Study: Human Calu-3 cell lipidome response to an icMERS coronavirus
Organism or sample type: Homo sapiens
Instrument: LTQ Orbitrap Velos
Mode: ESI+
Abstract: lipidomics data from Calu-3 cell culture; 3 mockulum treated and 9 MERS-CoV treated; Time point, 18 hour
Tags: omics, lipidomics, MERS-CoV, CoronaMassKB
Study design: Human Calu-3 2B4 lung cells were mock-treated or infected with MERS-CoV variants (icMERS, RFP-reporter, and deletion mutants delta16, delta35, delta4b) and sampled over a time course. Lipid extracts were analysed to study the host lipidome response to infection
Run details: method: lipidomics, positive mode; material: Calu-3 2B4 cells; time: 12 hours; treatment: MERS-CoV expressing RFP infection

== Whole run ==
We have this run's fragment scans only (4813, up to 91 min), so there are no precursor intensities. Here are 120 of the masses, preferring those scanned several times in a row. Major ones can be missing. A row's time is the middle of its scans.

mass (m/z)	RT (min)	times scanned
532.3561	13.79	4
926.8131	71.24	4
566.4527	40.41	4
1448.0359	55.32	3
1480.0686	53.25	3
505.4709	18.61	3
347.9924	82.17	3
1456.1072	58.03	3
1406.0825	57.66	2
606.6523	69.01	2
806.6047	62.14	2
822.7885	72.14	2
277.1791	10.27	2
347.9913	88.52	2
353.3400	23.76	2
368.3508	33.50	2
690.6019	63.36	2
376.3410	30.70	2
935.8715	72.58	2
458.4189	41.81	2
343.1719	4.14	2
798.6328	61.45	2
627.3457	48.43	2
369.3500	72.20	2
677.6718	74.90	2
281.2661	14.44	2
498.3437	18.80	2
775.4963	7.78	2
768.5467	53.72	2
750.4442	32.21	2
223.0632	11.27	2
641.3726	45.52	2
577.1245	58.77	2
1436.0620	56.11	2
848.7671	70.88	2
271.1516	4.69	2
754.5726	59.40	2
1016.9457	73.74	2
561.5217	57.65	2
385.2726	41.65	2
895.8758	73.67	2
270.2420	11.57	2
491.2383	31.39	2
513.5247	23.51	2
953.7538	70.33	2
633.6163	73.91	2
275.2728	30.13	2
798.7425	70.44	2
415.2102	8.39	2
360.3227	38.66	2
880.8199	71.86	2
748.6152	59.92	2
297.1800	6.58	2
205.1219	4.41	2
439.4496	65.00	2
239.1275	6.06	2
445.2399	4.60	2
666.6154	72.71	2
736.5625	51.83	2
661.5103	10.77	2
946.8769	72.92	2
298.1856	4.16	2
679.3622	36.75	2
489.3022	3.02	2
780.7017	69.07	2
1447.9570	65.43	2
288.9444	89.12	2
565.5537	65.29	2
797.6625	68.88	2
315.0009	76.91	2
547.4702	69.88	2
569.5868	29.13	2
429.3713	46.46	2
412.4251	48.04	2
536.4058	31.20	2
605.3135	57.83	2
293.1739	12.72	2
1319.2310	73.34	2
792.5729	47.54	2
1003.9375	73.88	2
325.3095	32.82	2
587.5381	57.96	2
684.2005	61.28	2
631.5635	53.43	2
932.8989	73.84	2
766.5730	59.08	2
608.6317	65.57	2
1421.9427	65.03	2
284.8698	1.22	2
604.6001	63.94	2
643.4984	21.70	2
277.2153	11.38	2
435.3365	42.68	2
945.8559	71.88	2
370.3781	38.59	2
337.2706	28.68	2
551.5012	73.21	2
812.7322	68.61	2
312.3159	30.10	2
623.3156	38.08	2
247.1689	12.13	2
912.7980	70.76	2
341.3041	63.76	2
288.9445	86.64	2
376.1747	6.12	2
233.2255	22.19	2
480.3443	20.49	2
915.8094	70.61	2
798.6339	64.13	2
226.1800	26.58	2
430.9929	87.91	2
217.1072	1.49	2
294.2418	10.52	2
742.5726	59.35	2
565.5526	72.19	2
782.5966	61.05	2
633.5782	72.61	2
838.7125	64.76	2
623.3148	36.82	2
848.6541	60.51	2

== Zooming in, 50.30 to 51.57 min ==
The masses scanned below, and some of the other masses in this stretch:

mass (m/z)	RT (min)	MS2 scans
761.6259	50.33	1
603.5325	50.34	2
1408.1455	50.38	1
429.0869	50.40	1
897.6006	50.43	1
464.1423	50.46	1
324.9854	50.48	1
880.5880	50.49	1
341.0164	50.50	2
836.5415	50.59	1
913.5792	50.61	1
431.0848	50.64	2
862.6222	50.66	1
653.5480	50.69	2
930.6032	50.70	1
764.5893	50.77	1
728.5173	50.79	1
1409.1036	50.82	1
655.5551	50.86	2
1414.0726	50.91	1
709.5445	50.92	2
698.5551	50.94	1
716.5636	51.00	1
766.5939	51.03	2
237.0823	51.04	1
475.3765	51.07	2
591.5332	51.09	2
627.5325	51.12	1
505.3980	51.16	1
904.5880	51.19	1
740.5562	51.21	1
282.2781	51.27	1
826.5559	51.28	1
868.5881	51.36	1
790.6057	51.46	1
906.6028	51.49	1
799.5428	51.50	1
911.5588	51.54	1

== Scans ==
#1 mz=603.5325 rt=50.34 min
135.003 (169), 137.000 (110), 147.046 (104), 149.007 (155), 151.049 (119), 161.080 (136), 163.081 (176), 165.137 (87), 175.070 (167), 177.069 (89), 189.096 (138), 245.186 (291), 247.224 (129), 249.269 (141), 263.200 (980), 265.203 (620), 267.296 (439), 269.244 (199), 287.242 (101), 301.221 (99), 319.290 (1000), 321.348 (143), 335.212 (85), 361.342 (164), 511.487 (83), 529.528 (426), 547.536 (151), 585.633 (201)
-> Ion formula probably C39H71O4+. Much of the strong signal is not assigned to this ion.

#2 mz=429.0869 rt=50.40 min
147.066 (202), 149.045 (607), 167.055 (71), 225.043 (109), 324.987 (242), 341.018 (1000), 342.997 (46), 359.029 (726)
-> Likely siloxane background ion.

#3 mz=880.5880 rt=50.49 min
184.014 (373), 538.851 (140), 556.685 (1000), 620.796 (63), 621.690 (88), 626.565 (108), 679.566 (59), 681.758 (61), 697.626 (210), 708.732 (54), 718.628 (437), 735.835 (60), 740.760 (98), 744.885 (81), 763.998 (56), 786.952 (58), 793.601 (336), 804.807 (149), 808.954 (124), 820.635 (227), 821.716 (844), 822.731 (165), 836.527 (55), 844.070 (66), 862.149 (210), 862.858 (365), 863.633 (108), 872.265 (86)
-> Ion formula probably C45H87NO13P+. Much of the strong signal is not assigned to this ion.

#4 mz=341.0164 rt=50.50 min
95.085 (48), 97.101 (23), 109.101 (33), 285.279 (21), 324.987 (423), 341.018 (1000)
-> Fragments with one fitting formula: 109.101 C8H13+, 97.101 C7H13+, 95.085 C7H11+. Tentative formulas, best first: C10H15O9P2+ 0.13.

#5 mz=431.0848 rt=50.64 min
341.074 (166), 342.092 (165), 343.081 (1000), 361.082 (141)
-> Tentative formulas, best first: C15H19N4O9S+ 0.63. Top candidate: [M+H]+ of C15H18N4O9S. Assuming C15H19N4O9S+: fragments: 361.082 C12H17N4O7S+, 342.092 C13H16N3O8+, 341.074 C12H13N4O8+.

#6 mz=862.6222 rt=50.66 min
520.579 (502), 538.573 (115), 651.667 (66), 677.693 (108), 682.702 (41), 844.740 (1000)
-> Ion formula C46H88NO13+; adduct and structure open. A better scan would help confirm this. Much of the strong signal is not assigned to this ion.

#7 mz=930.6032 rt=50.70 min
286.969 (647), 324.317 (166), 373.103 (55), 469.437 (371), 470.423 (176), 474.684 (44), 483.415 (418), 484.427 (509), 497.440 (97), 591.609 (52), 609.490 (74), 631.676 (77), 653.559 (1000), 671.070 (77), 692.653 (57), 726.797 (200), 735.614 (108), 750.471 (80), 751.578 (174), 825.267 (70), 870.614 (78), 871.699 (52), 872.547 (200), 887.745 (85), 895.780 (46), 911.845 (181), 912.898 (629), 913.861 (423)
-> Ion formula probably C49H89NO13P+.
Fragment ions: m/z 286.969 C5H6NO11P+• | m/z 470.423 C28H56NO4+ | m/z 591.609 C40H79O2+ | m/z 609.490 C40H65O4+ | m/z 692.653 C44H86NO4+ | m/z 735.614 C45H83O7+ loss of C4H6NO6P | m/z 751.578 C48H80O4P+

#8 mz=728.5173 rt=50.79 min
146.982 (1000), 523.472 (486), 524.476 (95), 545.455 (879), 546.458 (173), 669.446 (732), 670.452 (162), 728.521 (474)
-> C38H76NNaO8P+; most likely C38H76NO8P as [M+Na]+. No structure assigned. Likely class: Glycerophospholipids.
Fragment ions: m/z 146.982 C2H5NaO4P+ | m/z 669.446 C35H67NaO8P+ loss of C3H9N | m/z 728.521 C38H76NNaO8P+ precursor

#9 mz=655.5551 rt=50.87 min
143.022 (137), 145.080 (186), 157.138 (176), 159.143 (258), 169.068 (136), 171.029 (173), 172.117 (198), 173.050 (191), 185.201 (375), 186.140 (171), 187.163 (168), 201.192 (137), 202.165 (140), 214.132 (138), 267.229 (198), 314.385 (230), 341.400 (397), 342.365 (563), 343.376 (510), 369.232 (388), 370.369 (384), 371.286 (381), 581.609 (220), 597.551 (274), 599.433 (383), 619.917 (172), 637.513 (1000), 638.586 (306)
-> Ion formula probably C43H73O4+. What was isolated is the M+2 isotope of that ion.

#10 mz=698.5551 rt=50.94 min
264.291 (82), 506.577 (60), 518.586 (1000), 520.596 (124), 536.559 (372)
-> Ion formula C40H76NO8+; adduct and structure open. A better scan would help confirm this. Much of the strong signal is not assigned to this ion.

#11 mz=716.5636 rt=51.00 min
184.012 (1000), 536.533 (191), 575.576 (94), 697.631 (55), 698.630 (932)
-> Ion formula probably C40H78NO9+. A better scan would help confirm this. Much of the strong signal is not assigned to this ion.

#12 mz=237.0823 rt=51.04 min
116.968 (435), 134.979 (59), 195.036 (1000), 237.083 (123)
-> Likely inorganic or metal-containing ion.

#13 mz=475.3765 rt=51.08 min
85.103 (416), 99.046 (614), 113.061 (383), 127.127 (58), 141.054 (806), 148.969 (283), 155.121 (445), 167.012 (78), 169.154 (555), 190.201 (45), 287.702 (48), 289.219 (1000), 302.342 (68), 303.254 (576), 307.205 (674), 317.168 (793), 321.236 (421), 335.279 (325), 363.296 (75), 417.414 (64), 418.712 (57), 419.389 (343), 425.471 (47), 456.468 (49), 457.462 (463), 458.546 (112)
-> Ion formula C30H51O4+; adduct and structure open. A better scan would help confirm this. Much of the strong signal is not assigned to this ion.

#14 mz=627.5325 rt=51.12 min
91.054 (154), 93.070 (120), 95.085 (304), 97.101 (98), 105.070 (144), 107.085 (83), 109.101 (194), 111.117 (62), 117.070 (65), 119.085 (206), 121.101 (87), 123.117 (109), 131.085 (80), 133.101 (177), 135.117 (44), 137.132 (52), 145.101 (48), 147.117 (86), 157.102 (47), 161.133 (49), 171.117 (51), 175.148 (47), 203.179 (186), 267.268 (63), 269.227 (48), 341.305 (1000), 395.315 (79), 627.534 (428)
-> Ion formula probably C41H71O4+.
Fragment ions: m/z 91.054 C7H7+ | m/z 93.070 C7H9+ | m/z 95.085 C7H11+ | m/z 97.101 C7H13+ | m/z 105.070 C8H9+ | m/z 107.085 C8H11+ | m/z 109.101 C8H13+ | m/z 111.117 C8H15+ | m/z 117.070 C9H9+ | m/z 119.085 C9H11+ | m/z 121.101 C9H13+ | m/z 123.117 C9H15+ | m/z 131.085 C10H11+ | m/z 133.101 C10H13+ | m/z 135.117 C10H15+ | m/z 137.132 C10H17+ | m/z 145.101 C11H13+ | m/z 147.117 C11H15+ | m/z 157.102 C12H13+ | m/z 161.133 C12H17+ | m/z 171.117 C13H15+ | m/z 175.148 C13H19+ | m/z 203.179 C15H23+ | m/z 267.268 C18H35O+ | m/z 269.227 C20H29+ | m/z 341.305 C21H41O3+ | m/z 395.315 C24H43O4+ | m/z 627.534 C41H71O4+ precursor

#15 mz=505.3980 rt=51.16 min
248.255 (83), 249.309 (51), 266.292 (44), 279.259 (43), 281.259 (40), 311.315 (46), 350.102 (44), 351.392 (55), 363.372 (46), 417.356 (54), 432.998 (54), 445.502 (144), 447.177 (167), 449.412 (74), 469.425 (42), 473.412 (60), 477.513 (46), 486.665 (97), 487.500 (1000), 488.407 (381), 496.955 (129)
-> Ion formula C30H53N2O4+; adduct and structure open. A better scan would help confirm this. Much of the strong signal is not assigned to this ion.

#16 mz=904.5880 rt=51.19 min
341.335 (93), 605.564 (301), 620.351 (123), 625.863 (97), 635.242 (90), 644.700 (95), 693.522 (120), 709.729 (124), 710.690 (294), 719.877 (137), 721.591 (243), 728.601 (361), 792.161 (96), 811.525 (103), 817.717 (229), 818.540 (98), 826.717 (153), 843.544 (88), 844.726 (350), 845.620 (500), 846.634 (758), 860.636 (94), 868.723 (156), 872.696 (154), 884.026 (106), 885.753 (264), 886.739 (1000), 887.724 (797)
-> Ion formula probably C47H87NO13P+. Much of the strong signal is not assigned to this ion.

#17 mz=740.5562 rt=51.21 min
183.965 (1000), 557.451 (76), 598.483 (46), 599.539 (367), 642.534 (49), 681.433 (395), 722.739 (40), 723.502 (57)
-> Ion formula probably C42H79NO7P+.
Fragment ions: m/z 183.965 C2H3NO7P+ | m/z 598.483 C31H69NO7P+ loss of C11H10 | m/z 599.539 C40H71O3+ loss of C2H8NO4P

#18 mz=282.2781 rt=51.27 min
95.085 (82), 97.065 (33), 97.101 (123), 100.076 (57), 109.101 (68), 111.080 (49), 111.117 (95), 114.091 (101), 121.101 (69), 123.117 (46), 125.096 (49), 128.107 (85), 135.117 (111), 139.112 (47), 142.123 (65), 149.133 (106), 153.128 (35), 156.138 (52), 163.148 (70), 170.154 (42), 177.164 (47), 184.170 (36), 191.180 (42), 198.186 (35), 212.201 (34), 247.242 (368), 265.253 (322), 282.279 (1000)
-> Tentatively the lipid FA 18:1 amide (C18H35NO, [M+H]+).
Fragment ions: m/z 95.085 C7H11+ loss of C11H25NO | m/z 97.065 C6H9O+ loss of C12H27N | m/z 97.101 C7H13+ loss of C11H23NO | m/z 100.076 C5H10NO+ loss of C13H26 | m/z 109.101 C8H13+ loss of C10H23NO | m/z 111.080 C7H11O+ loss of C11H25N | m/z 111.117 C8H15+ loss of C10H21NO | m/z 114.091 C6H12NO+ loss of C12H24 | m/z 121.101 C9H13+ | m/z 123.117 C9H15+ loss of C9H21NO | m/z 125.096 C8H13O+ loss of C10H23N | m/z 128.107 C7H14NO+ loss of C11H22 | m/z 135.117 C10H15+ | m/z 139.112 C9H15O+ loss of C9H21N | m/z 142.123 C8H16NO+ loss of C10H20 | m/z 149.133 C11H17+ | m/z 153.128 C10H17O+ loss of C8H19N | m/z 156.138 C9H18NO+ loss of C9H18 | m/z 170.154 C10H20NO+ loss of C8H16 | m/z 184.170 C11H22NO+ loss of C7H14 | m/z 198.186 C12H24NO+ loss of C6H12 | m/z 212.201 C13H26NO+ loss of C5H10 | m/z 247.242 C18H31+ loss of H2O + NH3 | m/z 265.253 C18H33O+ loss of NH3 | m/z 282.279 C18H36NO+ precursor

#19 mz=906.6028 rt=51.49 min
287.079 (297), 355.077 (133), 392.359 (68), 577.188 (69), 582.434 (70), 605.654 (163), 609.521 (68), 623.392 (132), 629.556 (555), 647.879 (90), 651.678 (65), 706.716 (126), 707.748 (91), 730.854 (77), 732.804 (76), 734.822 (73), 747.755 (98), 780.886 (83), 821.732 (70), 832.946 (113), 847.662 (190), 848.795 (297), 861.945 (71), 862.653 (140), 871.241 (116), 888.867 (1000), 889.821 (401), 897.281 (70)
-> Ion formula probably C47H89NO13P+.

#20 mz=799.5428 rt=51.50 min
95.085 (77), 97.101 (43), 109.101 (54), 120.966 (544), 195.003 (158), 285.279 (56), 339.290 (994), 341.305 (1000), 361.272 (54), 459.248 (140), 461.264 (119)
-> Ion formula probably C42H81NaO10P+.
Fragment ions: m/z 95.085 C7H11+ | m/z 97.101 C7H13+ | m/z 109.101 C8H13+ | m/z 195.003 C3H9NaO6P+ | m/z 285.279 C18H37O2+ | m/z 339.290 C21H39O3+ | m/z 341.305 C21H41O3+ | m/z 361.272 C21H38NaO3+ | m/z 459.248 C21H41NaO7P+ | m/z 461.264 C21H43NaO7P+

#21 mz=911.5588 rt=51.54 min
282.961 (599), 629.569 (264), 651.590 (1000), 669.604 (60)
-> C47H85NaO13P+; most likely C47H85O13P as [M+Na]+. No structure assigned. A better scan would help confirm this.
Fragment ions: m/z 282.961 C8H5NaO8P+

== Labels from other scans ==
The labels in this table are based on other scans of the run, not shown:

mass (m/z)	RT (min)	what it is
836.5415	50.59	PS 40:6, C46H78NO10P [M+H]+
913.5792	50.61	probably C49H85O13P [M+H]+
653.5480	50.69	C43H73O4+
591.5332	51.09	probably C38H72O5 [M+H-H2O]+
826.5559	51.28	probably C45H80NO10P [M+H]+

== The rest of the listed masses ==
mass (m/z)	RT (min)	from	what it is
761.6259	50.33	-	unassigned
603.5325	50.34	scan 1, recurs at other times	tentatively C39H71O4+ (the spectrum may be mixed) (perhaps background, or a peak's tail)
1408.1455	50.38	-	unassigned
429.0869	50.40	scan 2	probably a siloxane background ion
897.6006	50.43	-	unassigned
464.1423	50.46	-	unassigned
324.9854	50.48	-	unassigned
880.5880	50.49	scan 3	tentatively C45H87NO13P+ (the spectrum may be mixed)
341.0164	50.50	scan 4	unassigned
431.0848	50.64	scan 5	unassigned
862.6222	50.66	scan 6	probably C46H88NO13+ (the spectrum may be mixed)
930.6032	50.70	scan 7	tentatively C49H89NO13P+
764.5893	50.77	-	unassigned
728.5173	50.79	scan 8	probably C38H76NO8P [M+Na]+
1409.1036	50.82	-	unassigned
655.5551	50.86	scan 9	perhaps an isotope peak of C43H73O4+
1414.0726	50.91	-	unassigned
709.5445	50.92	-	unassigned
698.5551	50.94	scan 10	probably C40H76NO8+ (the spectrum may be mixed)
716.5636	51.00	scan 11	tentatively C40H78NO9+ (the spectrum may be mixed)
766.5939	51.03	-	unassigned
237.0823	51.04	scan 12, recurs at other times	probably an inorganic or metal-containing ion (perhaps background, or a peak's tail)
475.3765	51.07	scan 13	probably C30H51O4+ (the spectrum may be mixed)
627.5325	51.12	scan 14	tentatively C41H71O4+
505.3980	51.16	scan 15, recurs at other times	probably C30H53N2O4+ (the spectrum may be mixed) (perhaps background, or a peak's tail)
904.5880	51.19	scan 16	tentatively C47H87NO13P+ (the spectrum may be mixed)
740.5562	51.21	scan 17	tentatively C42H79NO7P+
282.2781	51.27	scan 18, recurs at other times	tentatively FA 18:1 amide, C18H35NO [M+H]+, usually a lab contaminant (perhaps background, or a peak's tail)
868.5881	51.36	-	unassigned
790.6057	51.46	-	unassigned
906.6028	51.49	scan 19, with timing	probably [M+NH4]+ of the molecule that gives 911.5588 (C47H85O13P)
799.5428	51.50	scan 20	tentatively C42H81NaO10P+
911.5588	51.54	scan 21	probably C47H85O13P [M+Na]+

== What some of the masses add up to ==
- At 51.54 min, 2 masses probably come from one molecule, C47H85O13P: 911.5588 [M+Na]+ and 906.6028 [M+NH4]+.